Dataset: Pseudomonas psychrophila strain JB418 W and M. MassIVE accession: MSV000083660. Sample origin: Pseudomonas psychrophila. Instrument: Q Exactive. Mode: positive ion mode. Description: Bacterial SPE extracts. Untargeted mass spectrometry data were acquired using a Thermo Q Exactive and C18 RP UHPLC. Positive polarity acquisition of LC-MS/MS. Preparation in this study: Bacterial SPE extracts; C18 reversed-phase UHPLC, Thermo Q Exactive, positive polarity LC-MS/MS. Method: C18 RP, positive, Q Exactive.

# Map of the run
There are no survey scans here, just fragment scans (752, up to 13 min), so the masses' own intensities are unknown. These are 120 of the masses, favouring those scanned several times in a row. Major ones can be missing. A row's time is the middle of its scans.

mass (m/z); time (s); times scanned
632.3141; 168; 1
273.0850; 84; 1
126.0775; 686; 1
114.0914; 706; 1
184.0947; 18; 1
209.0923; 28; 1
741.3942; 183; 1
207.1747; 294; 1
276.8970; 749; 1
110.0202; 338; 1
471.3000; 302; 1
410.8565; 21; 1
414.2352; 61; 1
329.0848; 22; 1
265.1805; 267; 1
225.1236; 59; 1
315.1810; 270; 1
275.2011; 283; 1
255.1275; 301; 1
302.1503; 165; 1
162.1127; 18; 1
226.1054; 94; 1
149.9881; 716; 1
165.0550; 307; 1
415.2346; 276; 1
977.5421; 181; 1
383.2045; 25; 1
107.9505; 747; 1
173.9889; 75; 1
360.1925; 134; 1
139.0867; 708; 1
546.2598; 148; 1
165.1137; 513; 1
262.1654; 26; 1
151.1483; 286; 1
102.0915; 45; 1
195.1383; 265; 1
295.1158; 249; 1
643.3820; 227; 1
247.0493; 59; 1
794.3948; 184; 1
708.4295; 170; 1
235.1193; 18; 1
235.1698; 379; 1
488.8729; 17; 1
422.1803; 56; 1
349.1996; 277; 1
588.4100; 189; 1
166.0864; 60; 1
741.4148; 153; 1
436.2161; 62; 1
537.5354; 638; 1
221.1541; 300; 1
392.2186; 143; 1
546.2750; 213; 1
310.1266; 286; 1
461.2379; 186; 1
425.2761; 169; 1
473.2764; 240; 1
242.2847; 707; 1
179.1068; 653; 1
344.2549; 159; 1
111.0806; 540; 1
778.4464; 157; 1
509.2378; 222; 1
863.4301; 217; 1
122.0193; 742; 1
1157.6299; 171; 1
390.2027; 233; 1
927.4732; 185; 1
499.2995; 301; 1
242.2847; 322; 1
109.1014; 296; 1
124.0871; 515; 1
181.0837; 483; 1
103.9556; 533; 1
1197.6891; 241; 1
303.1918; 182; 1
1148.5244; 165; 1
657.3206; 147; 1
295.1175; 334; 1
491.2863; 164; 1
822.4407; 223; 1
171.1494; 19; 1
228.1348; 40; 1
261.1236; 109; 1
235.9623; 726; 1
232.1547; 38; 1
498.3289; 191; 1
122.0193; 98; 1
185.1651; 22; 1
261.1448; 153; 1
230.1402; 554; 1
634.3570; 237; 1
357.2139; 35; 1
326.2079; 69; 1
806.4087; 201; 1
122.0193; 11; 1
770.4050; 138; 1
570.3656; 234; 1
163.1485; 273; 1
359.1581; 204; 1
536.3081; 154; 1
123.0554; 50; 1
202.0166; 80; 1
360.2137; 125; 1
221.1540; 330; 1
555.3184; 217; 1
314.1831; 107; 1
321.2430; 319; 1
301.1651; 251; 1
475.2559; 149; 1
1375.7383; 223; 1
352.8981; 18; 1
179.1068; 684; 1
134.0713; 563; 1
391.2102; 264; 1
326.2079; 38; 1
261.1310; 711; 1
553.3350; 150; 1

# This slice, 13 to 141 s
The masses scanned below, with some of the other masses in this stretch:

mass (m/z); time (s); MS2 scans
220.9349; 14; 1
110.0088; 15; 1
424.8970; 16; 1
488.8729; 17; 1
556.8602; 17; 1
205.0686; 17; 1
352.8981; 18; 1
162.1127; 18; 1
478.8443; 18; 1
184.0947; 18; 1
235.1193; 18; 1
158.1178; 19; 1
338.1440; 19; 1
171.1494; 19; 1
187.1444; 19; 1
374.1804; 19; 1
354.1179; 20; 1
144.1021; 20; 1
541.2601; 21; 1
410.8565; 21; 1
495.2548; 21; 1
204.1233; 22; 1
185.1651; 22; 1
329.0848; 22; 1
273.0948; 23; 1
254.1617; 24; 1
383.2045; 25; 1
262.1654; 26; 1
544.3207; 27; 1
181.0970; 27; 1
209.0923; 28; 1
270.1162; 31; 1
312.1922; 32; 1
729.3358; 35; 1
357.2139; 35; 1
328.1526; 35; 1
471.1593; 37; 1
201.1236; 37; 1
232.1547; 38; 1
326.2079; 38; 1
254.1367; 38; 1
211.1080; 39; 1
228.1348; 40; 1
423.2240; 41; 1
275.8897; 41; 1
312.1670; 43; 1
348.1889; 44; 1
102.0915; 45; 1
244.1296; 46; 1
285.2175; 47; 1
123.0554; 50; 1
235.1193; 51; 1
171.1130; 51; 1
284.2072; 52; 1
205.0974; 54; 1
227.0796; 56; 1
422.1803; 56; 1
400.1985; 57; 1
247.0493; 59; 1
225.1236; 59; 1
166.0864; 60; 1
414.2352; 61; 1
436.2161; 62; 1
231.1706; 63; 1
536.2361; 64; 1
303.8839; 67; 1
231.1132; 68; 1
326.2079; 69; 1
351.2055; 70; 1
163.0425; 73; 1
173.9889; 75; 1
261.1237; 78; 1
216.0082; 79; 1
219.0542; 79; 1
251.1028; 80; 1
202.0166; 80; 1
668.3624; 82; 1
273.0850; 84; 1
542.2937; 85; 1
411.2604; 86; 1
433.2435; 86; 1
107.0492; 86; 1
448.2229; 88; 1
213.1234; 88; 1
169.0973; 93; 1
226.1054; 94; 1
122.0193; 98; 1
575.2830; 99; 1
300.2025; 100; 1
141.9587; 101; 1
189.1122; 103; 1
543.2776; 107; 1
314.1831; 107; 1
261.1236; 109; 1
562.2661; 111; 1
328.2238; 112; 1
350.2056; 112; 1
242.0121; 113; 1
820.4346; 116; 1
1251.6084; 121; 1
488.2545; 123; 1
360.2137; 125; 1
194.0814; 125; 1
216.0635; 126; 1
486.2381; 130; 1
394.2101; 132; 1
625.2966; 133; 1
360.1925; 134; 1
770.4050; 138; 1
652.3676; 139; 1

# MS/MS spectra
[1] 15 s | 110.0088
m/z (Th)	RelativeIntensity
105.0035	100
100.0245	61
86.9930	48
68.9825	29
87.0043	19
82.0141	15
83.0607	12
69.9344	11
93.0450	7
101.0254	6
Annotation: Reads as magnesium adduct ion (MgC3H4NO2+).

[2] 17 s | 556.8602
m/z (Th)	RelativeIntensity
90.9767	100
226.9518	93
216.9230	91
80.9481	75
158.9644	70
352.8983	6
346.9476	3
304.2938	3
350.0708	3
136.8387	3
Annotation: Likely inorganic or metal-containing ion.

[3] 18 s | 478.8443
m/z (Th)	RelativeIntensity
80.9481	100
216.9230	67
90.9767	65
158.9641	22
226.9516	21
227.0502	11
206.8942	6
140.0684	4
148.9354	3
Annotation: Likely inorganic or metal-containing ion.

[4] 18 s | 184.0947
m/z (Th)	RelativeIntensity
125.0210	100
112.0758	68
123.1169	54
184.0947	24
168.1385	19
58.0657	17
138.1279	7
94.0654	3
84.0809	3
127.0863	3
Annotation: C7H15NNaO3+; most likely C7H15NO3 as [M+Na]+. No structure assigned. This ion alone may not settle the call.
Assigned peaks: 58.0657: C3H8N+ (C4H7NaO3 lost); 112.0758: C6H10NO+; 125.0210: C4H6NaO3+ (C3H9N lost); 184.0947: precursor

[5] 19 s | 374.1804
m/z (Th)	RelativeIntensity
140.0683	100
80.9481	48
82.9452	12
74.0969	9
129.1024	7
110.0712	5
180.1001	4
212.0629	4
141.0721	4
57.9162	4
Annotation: Low-mass fragments fit 129.1024 C6H13N2O+, 74.0969 C4H12N+.

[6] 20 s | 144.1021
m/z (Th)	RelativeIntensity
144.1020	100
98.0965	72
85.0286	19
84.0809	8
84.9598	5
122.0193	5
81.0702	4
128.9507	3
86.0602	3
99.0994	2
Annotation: The ion is C7H14NO2+.
Assigned peaks: 81.0702: C6H9+ (CH5NO2 lost); 84.0809: C5H10N+ (C2H4O2 lost); 85.0286: C4H5O2+ (C3H9N lost); 86.0602: C4H8NO+ (C3H6O lost); 98.0965: C6H12N+ (CH2O2 lost); 144.1020: precursor

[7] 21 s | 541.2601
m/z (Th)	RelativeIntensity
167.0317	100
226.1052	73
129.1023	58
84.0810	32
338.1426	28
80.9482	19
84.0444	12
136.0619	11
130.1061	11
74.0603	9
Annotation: Low-mass fragments fit 136.0619 C5H6N5+, 129.1023 C6H13N2O+, 84.0810 C5H10N+, 84.0444 C4H6NO+, 74.0603 C3H8NO+. Possible markers: 84.0810 (lysine or pipecolate immonium).

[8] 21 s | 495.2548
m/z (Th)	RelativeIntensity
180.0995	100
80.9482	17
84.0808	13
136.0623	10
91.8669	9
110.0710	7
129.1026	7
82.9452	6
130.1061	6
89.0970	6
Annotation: Low-mass fragments fit 136.0623 C5H6N5+, 129.1026 C6H13N2O+, 110.0710 C5H8N3+, 84.0808 C5H10N+.

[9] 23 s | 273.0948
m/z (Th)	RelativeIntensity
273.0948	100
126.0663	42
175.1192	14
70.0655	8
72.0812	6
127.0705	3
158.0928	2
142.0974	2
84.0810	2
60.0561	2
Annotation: Low-mass fragments fit 158.0928 C6H12N3O2+, 142.0974 C6H12N3O+, 126.0663 C5H8N3O+, 84.0810 C5H10N+, 72.0812 C4H10N+, 70.0655 C4H8N+. Possible markers: 70.0655 (proline immonium).

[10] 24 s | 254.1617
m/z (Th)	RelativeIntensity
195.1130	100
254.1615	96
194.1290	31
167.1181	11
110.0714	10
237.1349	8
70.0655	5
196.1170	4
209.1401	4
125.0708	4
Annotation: The ion is C11H20N5O2+. Likely class: Carboxylic acids and derivatives.
Assigned peaks: 70.0655: C4H8N+ (C7H12N4O2 lost); 110.0714: C5H8N3+ (C6H12N2O2 lost); 167.1181: C9H15N2O+ (C2H5N3O lost); 194.1290: C10H16N3O+ (CH4N2O lost); 195.1130: C10H15N2O2+ (CH5N3 lost); 209.1401: C10H17N4O+ (CH3NO lost); 237.1349: C11H17N4O2+ (NH3 lost); 254.1615: precursor

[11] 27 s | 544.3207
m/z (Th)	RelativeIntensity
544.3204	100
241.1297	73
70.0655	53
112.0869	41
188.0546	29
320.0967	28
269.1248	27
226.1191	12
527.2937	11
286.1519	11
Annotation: C22H42N9O7+ fits the precursor's mass; [M+H]+ of C22H41N9O7. Structure not assigned.
Assigned peaks: 70.0655: C4H8N+; 112.0869: C5H10N3+; 226.1191: C10H16N3O3+; 241.1297: C10H17N4O3+; 269.1248: C11H17N4O4+; 527.2937: C22H39N8O7+ (NH3 lost); 544.3204: precursor

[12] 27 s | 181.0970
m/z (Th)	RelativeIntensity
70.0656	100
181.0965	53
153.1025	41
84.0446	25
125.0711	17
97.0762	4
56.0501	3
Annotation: The ion is C9H13N2O2+. Possibly formed in the source.
Assigned peaks: 70.0656: C4H8N+ (C5H5NO2 lost); 84.0446: C4H6NO+ (C5H7NO lost); 125.0711: C6H9N2O+ (C3H4O lost); 153.1025: C8H13N2O+ (CO lost); 181.0965: precursor

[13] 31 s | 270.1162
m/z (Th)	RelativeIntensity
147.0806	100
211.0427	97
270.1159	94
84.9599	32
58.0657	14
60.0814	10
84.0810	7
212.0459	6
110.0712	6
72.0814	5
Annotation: The ion is C13H20NO3S+.
Assigned peaks: 58.0657: C3H8N+; 60.0814: C3H10N+; 72.0814: C4H10N+ (C9H10O3S lost); 84.0810: C5H10N+ (C8H10O3S lost); 147.0806: C10H11O+ (C3H9NO2S lost); 211.0427: C10H11O3S+ (C3H9N lost); 270.1159: precursor

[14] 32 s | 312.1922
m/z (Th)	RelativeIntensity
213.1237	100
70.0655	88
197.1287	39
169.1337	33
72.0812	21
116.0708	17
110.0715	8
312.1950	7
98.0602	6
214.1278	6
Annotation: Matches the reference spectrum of Val-pro-pro. Formula C15H25N3O4, ion [M+H]+, structure CC(C)C(N)C(=O)N1CCCC1C(=O)N1CCCC1C(=O)O.
Assigned peaks: 70.0655: C4H8N+ pyrrolinium (proline/pyrrolidine immonium); 72.0812: C4H10N+ valine immonium; 116.0708: C5H10NO2+ (piece *N1CCCC1C(=O)O); 169.1337: C9H17N2O+ (piece *C1CCCN1C(=O)C(N)C(C)C); 197.1287: C10H17N2O2+ (piece *C(=O)C1CCCN1C(=O)C(N)C(C)C); 213.1237: C10H17N2O3+ (piece *N1CCCC1C(=O)N1CCCC1C(=O)O); 312.1950: precursor

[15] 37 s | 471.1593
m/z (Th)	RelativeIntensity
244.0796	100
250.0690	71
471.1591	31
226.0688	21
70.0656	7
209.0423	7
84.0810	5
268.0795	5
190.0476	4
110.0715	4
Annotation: C18H28N2NaO11+; most likely C18H28N2O11 as [M+Na]+. No structure assigned.
Assigned peaks: 70.0656: C4H8N+; 84.0810: C5H10N+; 190.0476: C8H9NNaO3+; 209.0423: C8H10NaO5+; 226.0688: C8H13NNaO5+; 244.0796: C8H15NNaO6+; 250.0690: C10H13NNaO5+; 268.0795: C10H15NNaO6+; 471.1591: precursor

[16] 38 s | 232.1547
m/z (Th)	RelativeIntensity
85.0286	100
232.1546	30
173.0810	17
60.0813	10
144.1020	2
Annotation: [M]+ of CAR 4:0, C11H22NO4; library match, given at the level the spectrum supports. Branching and the place of the chain on the backbone are not determined.
Assigned peaks: 60.0813: C3H10N+ (C8H12O4 lost); 85.0286: C4H5O2+ (C7H17NO2 lost); 144.1020: C7H14NO2+ (C4H8O2 lost); 173.0810: C8H13O4+ (C3H9N lost); 232.1546: precursor

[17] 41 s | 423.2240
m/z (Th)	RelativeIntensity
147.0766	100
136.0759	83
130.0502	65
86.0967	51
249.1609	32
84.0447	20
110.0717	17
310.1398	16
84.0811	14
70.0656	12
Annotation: Tentatively Tyr-Leu-Gln, CC(C)CC(NC(=O)C(N)Cc1ccc(O)cc1)C(=O)NC(CCC(N)=O)C(=O)O or a related isomer (C20H30N4O6, [M+H]+).
Assigned peaks: 70.0656: C4H8N+; 84.0447: C4H6NO+; 84.0811: C5H10N+; 86.0967: C5H12N+; 110.0717: C5H8N3+; 130.0502: C5H8NO3+; 136.0759: C8H10NO+; 147.0766: C5H11N2O3+; 249.1609: C14H21N2O2+ (C6H10N2O4 lost); 310.1398: C14H20N3O5+ (C6H11NO lost)

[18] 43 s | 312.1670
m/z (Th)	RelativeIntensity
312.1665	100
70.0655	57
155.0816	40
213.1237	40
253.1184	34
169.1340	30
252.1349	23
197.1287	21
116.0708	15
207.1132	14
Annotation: C13H22N5O4+; most likely C13H21N5O4 as [M+H]+. No structure assigned.
Assigned peaks: 70.0655: C4H8N+; 116.0708: C5H10NO2+ (C8H12N4O2 lost); 155.0816: C7H11N2O2+ (C6H11N3O2 lost); 169.1340: C9H17N2O+ (C4H5N3O3 lost); 197.1287: C10H17N2O2+ (C3H5N3O2 lost); 207.1132: C11H15N2O2+ (C2H7N3O2 lost); 213.1237: C10H17N2O3+ (C3H5N3O lost); 252.1349: C12H18N3O3+ (CH4N2O lost); 253.1184: C12H17N2O4+ (CH5N3 lost); 312.1665: precursor

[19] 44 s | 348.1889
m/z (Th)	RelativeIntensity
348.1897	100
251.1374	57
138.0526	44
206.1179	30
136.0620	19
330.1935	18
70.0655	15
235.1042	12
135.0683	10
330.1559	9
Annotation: Tentative composition C16H27N3NaO4+. This ion alone may not settle the call.
Assigned peaks: 70.0655: C4H8N+; 135.0683: C8H9NO+•; 138.0526: C5H9NNaO2+; 206.1179: C12H16NO2+ (C4H11N2NaO2 lost); 251.1374: C11H20N2NaO3+ (C5H7NO lost); 348.1897: precursor

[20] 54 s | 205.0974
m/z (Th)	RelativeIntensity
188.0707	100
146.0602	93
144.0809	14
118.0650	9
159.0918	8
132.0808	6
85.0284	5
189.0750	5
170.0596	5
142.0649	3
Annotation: Putatively Tryptophan (C11H12N2O2, [M+H]+): NC(Cc1c[nH]c2ccccc12)C(=O)O Could also be O=C(O)CNCc1c[nH]c2ccccc12.
Assigned peaks: 118.0650: C8H8N+ (C3H5NO2 lost); 132.0808: C9H10N+ (C2H3NO2 lost); 142.0649: C10H8N+ (CH5NO2 lost); 144.0809: C10H10N+ (CH3NO2 lost); 146.0602: C9H8NO+ (C2H5NO lost); 159.0918: C10H11N2+ (CH2O2 lost); 170.0596: C11H8NO+ (H2O + NH3 lost); 188.0707: C11H10NO2+ (NH3 lost)

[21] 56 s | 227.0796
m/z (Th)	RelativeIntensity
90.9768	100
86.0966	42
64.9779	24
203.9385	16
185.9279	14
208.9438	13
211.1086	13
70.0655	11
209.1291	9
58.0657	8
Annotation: Comes out with scan 20, and together they fit one molecule, C11H12N2O2, as [M+H]+ there and [M+Na]+ here. The ion is then C11H12N2NaO2+.

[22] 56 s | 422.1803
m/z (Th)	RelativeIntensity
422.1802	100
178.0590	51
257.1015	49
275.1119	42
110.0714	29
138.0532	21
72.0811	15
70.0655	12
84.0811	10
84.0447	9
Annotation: [M+Na]+ of C20H25N5O4; probably NC(Cc1cnc[nH]1)C(=O)N1CCCC1C(=O)NC(Cc1ccccc1)C(=O)O or a near isomer. This ion alone may not settle the call.
Assigned peaks: 70.0655: C4H8N+; 72.0811: C4H10N+; 84.0447: C4H6NO+; 84.0811: C5H10N+; 110.0714: C5H8N3+; 138.0532: C5H9NNaO2+; 178.0590: C6H9N3NaO2+; 257.1015: C11H14N4NaO2+ (C9H11NO2 lost); 275.1119: C11H16N4NaO3+ (C9H9NO lost); 422.1802: precursor

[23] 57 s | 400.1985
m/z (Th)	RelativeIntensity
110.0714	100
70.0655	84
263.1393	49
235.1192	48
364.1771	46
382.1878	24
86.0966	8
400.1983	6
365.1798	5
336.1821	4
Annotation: Elutes with scan 22, and the two masses fit one molecule, C20H25N5O4, as [M+Na]+ there and [M+H]+ here. [M+H]+ of C20H25N5O4; probably NC(Cc1cnc[nH]1)C(=O)N1CCCC1C(=O)NC(Cc1ccccc1)C(=O)O or a near isomer. Likely class: Polypeptides.
Assigned peaks: 70.0655: C4H8N+; 86.0966: C5H12N+; 110.0714: C5H8N3+; 235.1192: C11H15N4O2+ (C9H11NO2 lost); 263.1393: C14H19N2O3+ (C6H7N3O lost); 364.1771: C20H22N5O2+ (2 H2O lost); 382.1878: C20H24N5O3+ (H2O lost); 400.1983: precursor

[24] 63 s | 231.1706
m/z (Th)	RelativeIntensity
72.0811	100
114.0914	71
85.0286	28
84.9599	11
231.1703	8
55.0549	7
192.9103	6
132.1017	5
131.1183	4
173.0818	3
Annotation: C11H23N2O3+; most likely C11H22N2O3 as [M+H]+. No structure assigned.
Chance of each structure for C11H22N2O3 [M+H]+: 7% Valylleucine, CC(C)CC(NC(=O)C(N)C(C)C)C(=O)O; 7% ValylIsoleucine, CCC(C)C(NC(=O)C(N)C(C)C)C(=O)O; 86% not listed
Assigned peaks: 55.0549: C4H7+ (C7H16N2O3 lost); 72.0811: C4H10N+ (C7H13NO3 lost); 85.0286: C4H5O2+ (C7H18N2O lost); 114.0914: C6H12NO+ (C5H11NO2 lost); 132.1017: C6H14NO2+ (C5H9NO lost); 231.1703: precursor

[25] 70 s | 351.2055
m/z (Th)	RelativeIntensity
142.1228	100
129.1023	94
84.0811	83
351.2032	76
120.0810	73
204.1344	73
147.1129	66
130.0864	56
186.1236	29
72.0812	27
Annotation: Low-mass fragments fit 147.1129 C6H15N2O2+, 142.1228 C8H16NO+, 130.0864 C6H12NO2+, 129.1023 C6H13N2O+, 120.0810 C8H10N+, 84.0811 C5H10N+, 72.0812 C4H10N+. Possible markers: 120.0810 (phenylalanine immonium), 84.0811 (lysine or pipecolate immonium).

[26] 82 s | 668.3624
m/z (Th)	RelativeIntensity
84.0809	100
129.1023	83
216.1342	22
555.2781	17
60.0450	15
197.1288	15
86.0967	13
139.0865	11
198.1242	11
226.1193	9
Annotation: Low-mass fragments fit 139.0865 C7H11N2O+, 129.1023 C6H13N2O+, 86.0967 C5H12N+, 84.0809 C5H10N+. Possible markers: 84.0809 (lysine or pipecolate immonium).

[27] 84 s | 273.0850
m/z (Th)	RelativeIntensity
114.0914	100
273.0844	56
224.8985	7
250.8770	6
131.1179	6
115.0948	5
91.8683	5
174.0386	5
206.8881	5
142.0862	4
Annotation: C12H14N2NaO4+; most likely C12H14N2O4 as [M+Na]+. No structure assigned. This ion alone may not settle the call.
Assigned peaks: 114.0914: C6H12NO+ (C6H2NNaO3 lost); 142.0862: C7H12NO2+ (C5H2NNaO2 lost); 273.0844: precursor

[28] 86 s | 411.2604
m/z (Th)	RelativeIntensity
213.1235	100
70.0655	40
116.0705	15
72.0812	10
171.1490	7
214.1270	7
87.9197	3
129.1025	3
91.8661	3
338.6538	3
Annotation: [M+H]+ of C20H34N4O5; probably CC(C)C(N)C(=O)NC(C(=O)N1CCCC1C(=O)N1CCCC1C(=O)O)C(C)C or a near isomer.
Assigned peaks: 70.0655: C4H8N+; 72.0812: C4H10N+; 116.0705: C5H10NO2+; 171.1490: C9H19N2O+; 213.1235: C10H17N2O3+ (C10H18N2O2 lost)

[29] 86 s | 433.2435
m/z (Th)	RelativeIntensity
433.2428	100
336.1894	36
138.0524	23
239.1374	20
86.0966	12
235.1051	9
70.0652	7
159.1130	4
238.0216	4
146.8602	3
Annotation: Appears at about the same time as scan 28, and the two masses fit one molecule, C20H34N4O5, as [M+H]+ there and [M+Na]+ here. Tentatively CC(C)C(N)C(=O)NC(C(=O)N1CCCC1C(=O)N1CCCC1C(=O)O)C(C)C or a related isomer (C20H34N4O5, [M+Na]+).
Assigned peaks: 70.0652: C4H8N+; 86.0966: C5H12N+; 138.0524: C5H9NNaO2+; 159.1130: C7H15N2O2+; 235.1051: C10H16N2NaO3+ (C10H18N2O2 lost); 239.1374: C10H20N2NaO3+ (C10H14N2O2 lost); 336.1894: C15H27N3NaO4+ (C5H7NO lost); 433.2428: precursor

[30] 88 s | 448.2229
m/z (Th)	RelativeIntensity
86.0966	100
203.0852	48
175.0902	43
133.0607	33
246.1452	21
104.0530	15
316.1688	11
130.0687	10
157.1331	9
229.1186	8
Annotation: C18H34N5O6S+; most likely C18H33N5O6S as [M+H]+. No structure assigned.
Assigned peaks: 86.0966: C5H12N+; 104.0530: C4H10NS+; 130.0687: C6H12NS+; 133.0607: C4H9N2O3+; 157.1331: C8H17N2O+; 175.0902: C7H15N2OS+; 229.1186: C10H17N2O4+; 246.1452: C10H20N3O4+; 316.1688: C14H26N3O3S+ (C4H8N2O3 lost)

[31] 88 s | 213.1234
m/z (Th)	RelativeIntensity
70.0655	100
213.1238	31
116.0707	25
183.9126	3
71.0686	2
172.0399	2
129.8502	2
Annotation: Tentatively Pro-Pro, O=C(O)C1CCCN1C(=O)C1CCCN1 or a related isomer (C10H16N2O3, [M+H]+).
Chance of each structure for C10H16N2O3 [M+H]+: 43% Pro-Pro, O=C(O)C1CCCN1C(=O)C1CCCN1; 57% not listed
Assigned peaks: 70.0655: C4H8N+ (C6H9NO3 lost); 116.0707: C5H10NO2+ (C5H7NO lost); 213.1238: precursor

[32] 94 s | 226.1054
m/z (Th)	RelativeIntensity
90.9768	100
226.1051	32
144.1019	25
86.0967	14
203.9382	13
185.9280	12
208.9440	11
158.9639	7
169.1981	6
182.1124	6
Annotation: Low-mass fragments fit 144.1019 C7H14NO2+, 86.0967 C5H12N+.

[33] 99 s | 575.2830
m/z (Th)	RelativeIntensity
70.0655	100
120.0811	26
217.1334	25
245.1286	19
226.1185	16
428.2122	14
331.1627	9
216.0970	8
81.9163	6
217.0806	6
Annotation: C27H39N6O8+; most likely C27H38N6O8 as [M+H]+. No structure assigned. Likely class: Polypeptides.
Chance of each structure for C27H38N6O8 [M+H]+: 53% NC(=O)CCC(NC(=O)C1CCCN1C(=O)C1CCCN1C(=O)C(N)Cc1ccccc1)C(=O)NC(CO)C(=O)O; 47% not listed
Assigned peaks: 70.0655: C4H8N+; 120.0811: C8H10N+; 217.1334: C13H17N2O+; 226.1185: C10H16N3O3+; 245.1286: C14H17N2O2+

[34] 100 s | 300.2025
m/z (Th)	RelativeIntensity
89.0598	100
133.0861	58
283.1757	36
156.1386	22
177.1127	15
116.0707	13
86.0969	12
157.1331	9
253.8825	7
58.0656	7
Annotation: The ion is C12H30NO7+. Likely class: Organooxygen compounds.
Assigned peaks: 89.0598: C4H9O2+; 133.0861: C6H13O3+; 156.1386: C9H18NO+; 283.1757: C12H27O7+ (NH3 lost)

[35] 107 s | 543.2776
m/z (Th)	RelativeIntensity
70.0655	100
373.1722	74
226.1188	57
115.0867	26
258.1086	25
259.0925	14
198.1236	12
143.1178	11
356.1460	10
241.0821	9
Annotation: C23H39N6O9+; most likely C23H38N6O9 as [M+H]+. No structure assigned.
Chance of each structure for C23H38N6O9 [M+H]+: 10% CCC(C)C(NC(=O)CN)C(=O)N1CCCC1C(=O)NC(CCC(N)=O)C(=O)NC(CCC(=O)O)C(=O)O (in silico); 7% CC(C)CC(NC(=O)CN)C(=O)N1CCCC1C(=O)NC(CCC(N)=O)C(=O)NC(CCC(=O)O)C(=O)O (in silico); 83% not listed
Assigned peaks: 70.0655: C4H8N+; 115.0867: C5H11N2O+; 143.1178: C7H15N2O+; 198.1236: C9H16N3O2+; 226.1188: C10H16N3O3+; 241.0821: C10H13N2O5+; 258.1086: C10H16N3O5+; 259.0925: C10H15N2O6+; 356.1460: C15H22N3O7+ (C8H17N3O2 lost); 373.1722: C15H25N4O7+ (C8H14N2O2 lost)

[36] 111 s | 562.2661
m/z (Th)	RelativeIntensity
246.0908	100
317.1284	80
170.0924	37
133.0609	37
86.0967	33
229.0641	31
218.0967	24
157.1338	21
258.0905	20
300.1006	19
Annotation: C22H40N7O8S+; most likely C22H39N7O8S as [M+H]+. No structure assigned. Likely class: Carboxylic acids and derivatives.
Chance of each structure for C22H39N7O8S [M+H]+: 13% CSCCC(NC(=O)C(N)CC(N)=O)C(=O)NC(C)C(=O)NC(CC(C)C)C(=O)NC(CC(N)=O)C(=O)O (in silico); 87% not listed
Assigned peaks: 86.0967: C5H12N+; 133.0609: C4H9N2O3+; 157.1338: C8H17N2O+; 170.0924: C7H12N3O2+; 258.0905: C10H16N3O3S+; 317.1284: C12H21N4O4S+

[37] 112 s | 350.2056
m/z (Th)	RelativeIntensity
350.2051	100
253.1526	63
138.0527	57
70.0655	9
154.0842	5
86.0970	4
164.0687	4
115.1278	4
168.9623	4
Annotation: C16H29N3NaO4+; most likely C16H29N3O4 as [M+Na]+. No structure assigned. Likely class: Carboxylic acids and derivatives.
Chance of each structure for C16H29N3O4 [M+Na]+: 22% Val-Leu-Pro, CC(C)CC(NC(=O)C(N)C(C)C)C(=O)N1CCCC1C(=O)O; 14% Val-Ile-Pro, CCC(C)C(NC(=O)C(N)C(C)C)C(=O)N1CCCC1C(=O)O; 64% not listed
Assigned peaks: 70.0655: C4H8N+; 86.0970: C5H12N+; 138.0527: C5H9NNaO2+; 154.0842: C6H13NNaO2+ (C10H16N2O2 lost); 164.0687: C7H11NNaO2+ (C9H18N2O2 lost); 253.1526: C11H22N2NaO3+ (C5H7NO lost); 350.2051: precursor

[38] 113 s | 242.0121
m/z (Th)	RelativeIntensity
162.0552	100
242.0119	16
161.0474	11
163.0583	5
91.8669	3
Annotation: C9H8NO5S+; most likely C9H7NO5S as [M+H]+. No structure assigned.
Chance of each structure for C9H7NO5S [M+H]+: 18% (8-hydroxyquinolin-5-yl) hydrogen sulfate, O=S(=O)(O)Oc1ccc(O)c2ncccc12; 82% not listed
Assigned peaks: 161.0474: C9H7NO2+•; 162.0552: C9H8NO2+ (SO3 lost); 242.0119: precursor

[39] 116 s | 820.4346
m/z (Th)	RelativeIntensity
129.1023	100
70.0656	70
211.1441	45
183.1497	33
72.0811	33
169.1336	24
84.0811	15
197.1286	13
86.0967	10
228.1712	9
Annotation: Low-mass fragments fit 169.1336 C9H17N2O+, 129.1023 C6H13N2O+, 86.0967 C5H12N+, 84.0811 C5H10N+, 72.0811 C4H10N+, 70.0656 C4H8N+. Possible markers: 84.0811 (lysine or pipecolate immonium), 70.0656 (proline immonium).

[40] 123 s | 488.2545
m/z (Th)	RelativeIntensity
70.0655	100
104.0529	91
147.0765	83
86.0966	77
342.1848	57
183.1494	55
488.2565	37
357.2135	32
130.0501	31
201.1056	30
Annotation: C21H38N5O6S+; most likely C21H37N5O6S as [M+H]+. No structure assigned.
Chance of each structure for C21H37N5O6S [M+H]+: 9% CCC(C)C(NC(=O)C1CCCN1C(=O)C(N)CCSC)C(=O)NC(CCC(N)=O)C(=O)O (in silico); 3% CSCCC(N)C(=O)N1CCCC1C(=O)NC(CC(C)C)C(=O)NC(CCC(N)=O)C(=O)O (in silico); 88% not listed
Assigned peaks: 70.0655: C4H8N+; 86.0966: C5H12N+; 104.0529: C4H10NS+; 130.0501: C5H8NO3+; 147.0765: C5H11N2O3+; 183.1494: C10H19N2O+; 201.1056: C9H17N2OS+; 342.1848: C16H28N3O3S+ (C5H10N2O3 lost); 357.2135: C16H29N4O5+ (C5H9NOS lost); 488.2565: precursor

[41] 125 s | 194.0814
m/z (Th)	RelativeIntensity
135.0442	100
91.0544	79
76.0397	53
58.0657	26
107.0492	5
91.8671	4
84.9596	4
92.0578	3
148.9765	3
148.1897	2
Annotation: Phenylacetylglycine, O=C(O)CNC(=O)Cc1ccccc1; C10H11NO3, [M+H]+. No standard was run. Likely class: Carboxylic acids and derivatives.
Chance of each structure for C10H11NO3 [M+H]+: 91% Phenylacetylglycine, O=C(O)CNC(=O)Cc1ccccc1; 9% not listed
Assigned peaks: 58.0657: C3H8N+ (C7H4O3 lost); 76.0397: C2H6NO2+ (C8H6O lost); 91.0544: C7H7+ benzyl/tropylium; 107.0492: C7H7O+ (C3H5NO2 lost); 135.0442: C8H7O2+ (C2H5NO lost)

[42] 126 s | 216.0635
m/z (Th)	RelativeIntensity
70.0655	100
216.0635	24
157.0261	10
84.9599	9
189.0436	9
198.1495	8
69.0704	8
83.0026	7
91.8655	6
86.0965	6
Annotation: Elutes with scan 41, and together they fit one molecule, C10H11NO3, as [M+H]+ there and [M+Na]+ here. Likely Phenylacetylglycine, O=C(O)CNC(=O)Cc1ccccc1 (C10H11NO3, [M+Na]+). This ion alone may not settle the call.
Assigned peaks: 69.0704: C5H9+ (C5H2NNaO3 lost); 70.0655: C4H8N+ (C6H3NaO3 lost); 157.0261: C8H6NaO2+ (C2H5NO lost); 216.0635: precursor

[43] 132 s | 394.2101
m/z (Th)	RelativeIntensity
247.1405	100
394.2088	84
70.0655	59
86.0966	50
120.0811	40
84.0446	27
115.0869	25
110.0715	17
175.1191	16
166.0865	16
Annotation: C18H28N5O5+; most likely C18H27N5O5 as [M+H]+. No structure assigned. This scan alone may not settle the call.
Assigned peaks: 70.0655: C4H8N+; 84.0446: C4H6NO+; 86.0966: C5H12N+; 110.0715: C5H8N3+; 115.0869: C5H11N2O+; 120.0811: C8H10N+; 166.0865: C9H12NO2+; 175.1191: C6H15N4O2+; 247.1405: C9H19N4O4+ (C9H9NO lost); 394.2088: precursor

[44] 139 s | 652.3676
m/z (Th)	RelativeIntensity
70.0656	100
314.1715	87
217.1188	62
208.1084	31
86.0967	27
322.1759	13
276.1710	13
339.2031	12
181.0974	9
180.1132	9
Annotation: C30H50N7O9+; most likely C30H49N7O9 as [M+H]+. No structure assigned.
Assigned peaks: 70.0656: C4H8N+; 86.0967: C5H12N+; 180.1132: C9H14N3O+; 181.0974: C9H13N2O2+; 208.1084: C10H14N3O2+; 217.1188: C9H17N2O4+; 276.1710: C15H22N3O2+; 314.1715: C14H24N3O5+; 322.1759: C16H24N3O4+; 339.2031: C16H27N4O4+

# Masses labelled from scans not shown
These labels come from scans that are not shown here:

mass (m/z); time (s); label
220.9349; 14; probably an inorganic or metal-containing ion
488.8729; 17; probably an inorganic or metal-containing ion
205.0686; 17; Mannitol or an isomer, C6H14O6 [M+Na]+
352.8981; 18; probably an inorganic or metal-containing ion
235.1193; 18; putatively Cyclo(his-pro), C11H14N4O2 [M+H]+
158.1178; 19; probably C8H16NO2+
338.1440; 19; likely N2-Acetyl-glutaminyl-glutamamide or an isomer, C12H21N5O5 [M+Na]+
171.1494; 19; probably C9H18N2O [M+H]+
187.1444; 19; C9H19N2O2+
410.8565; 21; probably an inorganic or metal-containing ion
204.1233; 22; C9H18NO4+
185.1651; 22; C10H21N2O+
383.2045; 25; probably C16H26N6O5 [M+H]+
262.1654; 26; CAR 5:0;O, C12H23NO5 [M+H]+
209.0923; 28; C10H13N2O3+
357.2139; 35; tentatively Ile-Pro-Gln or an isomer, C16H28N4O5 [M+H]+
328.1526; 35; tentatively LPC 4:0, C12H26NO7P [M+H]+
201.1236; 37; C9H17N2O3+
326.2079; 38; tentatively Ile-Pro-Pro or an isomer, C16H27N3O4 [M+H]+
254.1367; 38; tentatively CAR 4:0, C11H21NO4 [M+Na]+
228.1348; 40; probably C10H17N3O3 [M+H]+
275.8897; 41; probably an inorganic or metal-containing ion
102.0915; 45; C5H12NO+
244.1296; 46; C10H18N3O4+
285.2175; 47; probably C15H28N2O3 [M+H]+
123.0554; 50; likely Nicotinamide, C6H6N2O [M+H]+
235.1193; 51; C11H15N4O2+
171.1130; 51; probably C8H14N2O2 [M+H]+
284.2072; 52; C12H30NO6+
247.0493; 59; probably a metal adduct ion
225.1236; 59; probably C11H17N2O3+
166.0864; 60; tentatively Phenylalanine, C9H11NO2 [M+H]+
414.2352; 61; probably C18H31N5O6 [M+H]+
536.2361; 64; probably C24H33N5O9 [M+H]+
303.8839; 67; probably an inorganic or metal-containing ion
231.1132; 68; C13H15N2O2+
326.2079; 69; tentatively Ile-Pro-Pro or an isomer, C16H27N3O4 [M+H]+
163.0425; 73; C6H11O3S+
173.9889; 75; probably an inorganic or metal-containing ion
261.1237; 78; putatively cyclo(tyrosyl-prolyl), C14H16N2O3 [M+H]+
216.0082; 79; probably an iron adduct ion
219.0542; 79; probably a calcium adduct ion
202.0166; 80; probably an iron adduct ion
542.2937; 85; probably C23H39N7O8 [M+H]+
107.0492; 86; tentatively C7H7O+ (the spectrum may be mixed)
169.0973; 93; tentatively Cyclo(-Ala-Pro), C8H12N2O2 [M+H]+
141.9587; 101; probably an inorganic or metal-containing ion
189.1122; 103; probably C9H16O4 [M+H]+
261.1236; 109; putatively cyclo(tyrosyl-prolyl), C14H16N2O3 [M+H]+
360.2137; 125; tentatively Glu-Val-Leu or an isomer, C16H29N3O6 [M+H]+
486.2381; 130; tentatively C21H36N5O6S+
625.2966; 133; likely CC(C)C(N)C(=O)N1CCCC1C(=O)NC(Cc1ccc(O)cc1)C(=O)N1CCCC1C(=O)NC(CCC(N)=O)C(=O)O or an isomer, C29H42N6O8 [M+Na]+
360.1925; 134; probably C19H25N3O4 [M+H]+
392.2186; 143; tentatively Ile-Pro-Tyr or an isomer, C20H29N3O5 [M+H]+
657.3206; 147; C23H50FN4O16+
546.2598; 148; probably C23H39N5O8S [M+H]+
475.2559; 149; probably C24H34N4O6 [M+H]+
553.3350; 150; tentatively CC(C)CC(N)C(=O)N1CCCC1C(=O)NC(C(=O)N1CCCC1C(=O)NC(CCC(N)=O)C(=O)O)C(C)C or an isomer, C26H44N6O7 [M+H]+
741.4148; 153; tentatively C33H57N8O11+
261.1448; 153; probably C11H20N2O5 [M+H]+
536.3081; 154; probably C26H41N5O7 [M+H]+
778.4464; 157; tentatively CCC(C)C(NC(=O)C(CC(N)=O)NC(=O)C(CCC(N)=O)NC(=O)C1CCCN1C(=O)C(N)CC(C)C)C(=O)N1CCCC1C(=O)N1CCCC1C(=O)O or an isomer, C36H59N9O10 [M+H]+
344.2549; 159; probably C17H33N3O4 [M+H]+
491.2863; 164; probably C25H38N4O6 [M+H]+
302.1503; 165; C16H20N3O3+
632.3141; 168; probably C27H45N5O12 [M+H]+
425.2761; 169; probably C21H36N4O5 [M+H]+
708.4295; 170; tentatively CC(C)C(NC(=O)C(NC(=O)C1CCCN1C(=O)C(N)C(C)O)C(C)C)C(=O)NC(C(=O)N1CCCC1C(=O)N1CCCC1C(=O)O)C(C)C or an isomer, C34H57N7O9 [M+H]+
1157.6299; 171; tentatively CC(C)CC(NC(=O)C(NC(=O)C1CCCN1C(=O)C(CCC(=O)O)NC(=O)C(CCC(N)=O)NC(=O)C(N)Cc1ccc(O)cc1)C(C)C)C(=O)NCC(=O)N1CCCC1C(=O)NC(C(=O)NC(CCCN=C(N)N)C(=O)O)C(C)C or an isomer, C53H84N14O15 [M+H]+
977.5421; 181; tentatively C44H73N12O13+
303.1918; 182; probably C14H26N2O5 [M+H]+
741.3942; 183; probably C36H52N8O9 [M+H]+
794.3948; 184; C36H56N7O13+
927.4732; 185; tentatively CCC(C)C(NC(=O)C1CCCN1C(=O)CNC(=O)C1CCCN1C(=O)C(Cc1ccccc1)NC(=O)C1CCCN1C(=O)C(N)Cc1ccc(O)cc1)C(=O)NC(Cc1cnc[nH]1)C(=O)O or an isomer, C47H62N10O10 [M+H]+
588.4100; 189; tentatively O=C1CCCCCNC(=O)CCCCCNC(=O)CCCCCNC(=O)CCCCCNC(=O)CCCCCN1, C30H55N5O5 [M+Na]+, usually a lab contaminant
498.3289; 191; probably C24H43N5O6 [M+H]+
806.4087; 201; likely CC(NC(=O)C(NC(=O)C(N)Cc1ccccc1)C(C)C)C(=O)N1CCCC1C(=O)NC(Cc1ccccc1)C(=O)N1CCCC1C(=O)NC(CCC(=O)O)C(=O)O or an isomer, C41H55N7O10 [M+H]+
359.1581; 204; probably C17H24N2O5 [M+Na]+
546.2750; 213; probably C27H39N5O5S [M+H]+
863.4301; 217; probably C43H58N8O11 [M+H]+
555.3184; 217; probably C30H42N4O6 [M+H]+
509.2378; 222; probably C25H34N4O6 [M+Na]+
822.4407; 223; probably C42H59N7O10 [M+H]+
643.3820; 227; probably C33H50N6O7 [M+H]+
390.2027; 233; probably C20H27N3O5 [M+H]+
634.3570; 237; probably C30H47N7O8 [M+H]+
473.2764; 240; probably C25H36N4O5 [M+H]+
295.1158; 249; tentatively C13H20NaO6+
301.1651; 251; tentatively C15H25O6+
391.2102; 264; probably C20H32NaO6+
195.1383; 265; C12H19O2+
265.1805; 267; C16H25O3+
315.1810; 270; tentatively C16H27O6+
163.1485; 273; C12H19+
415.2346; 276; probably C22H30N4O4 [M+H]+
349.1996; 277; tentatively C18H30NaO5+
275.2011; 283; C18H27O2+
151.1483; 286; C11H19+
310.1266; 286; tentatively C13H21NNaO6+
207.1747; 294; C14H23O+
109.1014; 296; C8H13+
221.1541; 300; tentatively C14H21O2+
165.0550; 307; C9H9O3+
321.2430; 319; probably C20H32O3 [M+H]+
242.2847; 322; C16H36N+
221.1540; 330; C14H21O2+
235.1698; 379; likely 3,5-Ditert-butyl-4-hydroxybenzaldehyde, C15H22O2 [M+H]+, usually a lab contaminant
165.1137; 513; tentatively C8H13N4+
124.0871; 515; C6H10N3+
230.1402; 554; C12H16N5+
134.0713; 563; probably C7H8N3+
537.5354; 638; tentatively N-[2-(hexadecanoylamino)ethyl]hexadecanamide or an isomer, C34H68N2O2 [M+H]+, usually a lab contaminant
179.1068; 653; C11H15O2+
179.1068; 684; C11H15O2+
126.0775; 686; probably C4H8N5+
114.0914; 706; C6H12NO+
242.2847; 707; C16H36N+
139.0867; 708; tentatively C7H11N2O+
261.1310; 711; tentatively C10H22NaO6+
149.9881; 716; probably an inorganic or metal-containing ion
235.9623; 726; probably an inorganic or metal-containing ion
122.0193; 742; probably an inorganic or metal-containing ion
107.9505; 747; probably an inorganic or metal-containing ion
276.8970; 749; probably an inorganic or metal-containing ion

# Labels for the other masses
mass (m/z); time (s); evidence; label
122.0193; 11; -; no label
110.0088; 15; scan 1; probably a magnesium adduct ion
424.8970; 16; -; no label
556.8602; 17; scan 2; probably an inorganic or metal-containing ion
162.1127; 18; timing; probably [M+H]+ of the molecule that gives 184.0947 (C7H15NO3)
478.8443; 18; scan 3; probably an inorganic or metal-containing ion
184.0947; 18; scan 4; probably C7H15NO3 [M+Na]+
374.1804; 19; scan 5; no label
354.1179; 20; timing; probably [M+K]+ of the molecule that gives 338.1440 (likely N2-Acetyl-glutaminyl-glutamamide or an isomer)
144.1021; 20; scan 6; C7H14NO2+
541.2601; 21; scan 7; no label
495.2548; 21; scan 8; no label
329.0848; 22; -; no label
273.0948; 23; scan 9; no label
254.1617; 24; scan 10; C11H20N5O2+
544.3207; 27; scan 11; probably C22H41N9O7 [M+H]+
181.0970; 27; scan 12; C9H13N2O2+
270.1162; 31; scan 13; C13H20NO3S+
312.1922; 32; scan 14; putatively Val-pro-pro, C15H25N3O4 [M+H]+
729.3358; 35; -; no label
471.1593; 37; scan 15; probably C18H28N2O11 [M+Na]+
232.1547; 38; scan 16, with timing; putatively CAR 4:0, C11H22NO4 [M]+, though it may just be [M+H]+ of the molecule that gives 254.1367 (tentatively CAR 4:0)
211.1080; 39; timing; probably [M+H-NH3]+ of the molecule that gives 228.1348 (C10H17N3O3)
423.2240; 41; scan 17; tentatively Tyr-Leu-Gln or an isomer, C20H30N4O6 [M+H]+
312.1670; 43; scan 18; probably C13H21N5O4 [M+H]+
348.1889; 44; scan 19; tentatively C16H27N3NaO4+
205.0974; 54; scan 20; putatively Tryptophan or an isomer, C11H12N2O2 [M+H]+
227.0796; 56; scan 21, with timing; probably [M+Na]+ of the molecule that gives 205.0974 (putatively Tryptophan or an isomer)
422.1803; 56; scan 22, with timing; probably [M+Na]+ of the molecule that gives 400.1985 (C20H25N5O4)
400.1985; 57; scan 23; likely NC(Cc1cnc[nH]1)C(=O)N1CCCC1C(=O)NC(Cc1ccccc1)C(=O)O or an isomer, C20H25N5O4 [M+H]+
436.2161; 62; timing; probably [M+Na]+ of the molecule that gives 414.2352 (C18H31N5O6)
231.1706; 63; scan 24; probably C11H22N2O3 [M+H]+
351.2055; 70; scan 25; no label
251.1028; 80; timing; probably [M+H]+ of the molecule that gives 273.0850 (C12H14N2O4)
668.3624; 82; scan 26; no label
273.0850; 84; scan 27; probably C12H14N2O4 [M+Na]+
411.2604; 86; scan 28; likely CC(C)C(N)C(=O)NC(C(=O)N1CCCC1C(=O)N1CCCC1C(=O)O)C(C)C or an isomer, C20H34N4O5 [M+H]+
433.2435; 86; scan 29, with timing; probably [M+Na]+ of the molecule that gives 411.2604 (C20H34N4O5)
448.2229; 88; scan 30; probably C18H33N5O6S [M+H]+
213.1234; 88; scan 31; tentatively Pro-Pro or an isomer, C10H16N2O3 [M+H]+
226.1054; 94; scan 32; no label
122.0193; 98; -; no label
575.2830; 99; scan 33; probably C27H38N6O8 [M+H]+
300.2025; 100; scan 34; C12H30NO7+
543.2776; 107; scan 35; probably C23H38N6O9 [M+H]+
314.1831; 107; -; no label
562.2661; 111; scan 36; probably C22H39N7O8S [M+H]+
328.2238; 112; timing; probably [M+H]+ of the molecule that gives 350.2056 (C16H29N3O4)
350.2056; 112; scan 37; probably C16H29N3O4 [M+Na]+
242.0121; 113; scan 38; probably C9H7NO5S [M+H]+
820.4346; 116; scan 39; no label
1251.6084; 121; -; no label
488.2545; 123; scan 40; probably C21H37N5O6S [M+H]+
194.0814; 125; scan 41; Phenylacetylglycine, C10H11NO3 [M+H]+
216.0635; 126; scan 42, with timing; probably [M+Na]+ of the molecule that gives 194.0814 (Phenylacetylglycine)
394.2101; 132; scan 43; probably C18H27N5O5 [M+H]+
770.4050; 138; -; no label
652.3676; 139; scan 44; probably C30H49N7O9 [M+H]+
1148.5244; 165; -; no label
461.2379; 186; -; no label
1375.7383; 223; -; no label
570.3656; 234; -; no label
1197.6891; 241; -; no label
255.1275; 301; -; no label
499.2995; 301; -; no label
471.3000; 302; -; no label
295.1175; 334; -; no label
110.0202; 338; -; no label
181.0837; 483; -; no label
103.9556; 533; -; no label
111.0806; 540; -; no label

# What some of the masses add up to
- At 18 s, 2 masses probably come from one molecule, C7H15NO3: 184.0947 [M+Na]+ and 162.1127 [M+H]+.
- At 19 s, 2 masses probably come from one molecule, likely N2-Acetyl-glutaminyl-glutamamide or an isomer (C12H21N5O5): 338.1440 [M+Na]+ and 354.1179 [M+K]+.
- At 40 s, 2 masses probably come from one molecule, C10H17N3O3: 228.1348 [M+H]+ and 211.1080 [M+H-NH3]+.
- At 54 s, 2 masses probably come from one molecule, putatively Tryptophan or an isomer (C11H12N2O2): 205.0974 [M+H]+ and 227.0796 [M+Na]+.
- At 57 s, 2 masses probably come from one molecule, likely NC(Cc1cnc[nH]1)C(=O)N1CCCC1C(=O)NC(Cc1ccccc1)C(=O)O or an isomer (C20H25N5O4): 400.1985 [M+H]+ and 422.1803 [M+Na]+.
- At 61 s, 2 masses probably come from one molecule, C18H31N5O6: 414.2352 [M+H]+ and 436.2161 [M+Na]+.
- At 84 s, 2 masses probably come from one molecule, C12H14N2O4: 273.0850 [M+Na]+ and 251.1028 [M+H]+.
- At 86 s, 2 masses probably come from one molecule, likely CC(C)C(N)C(=O)NC(C(=O)N1CCCC1C(=O)N1CCCC1C(=O)O)C(C)C or an isomer (C20H34N4O5): 411.2604 [M+H]+ and 433.2435 [M+Na]+.
- At 112 s, 2 masses probably come from one molecule, C16H29N3O4: 350.2056 [M+Na]+ and 328.2238 [M+H]+.
- At 125 s, 2 masses probably come from one molecule, Phenylacetylglycine (C10H11NO3): 194.0814 [M+H]+ and 216.0635 [M+Na]+.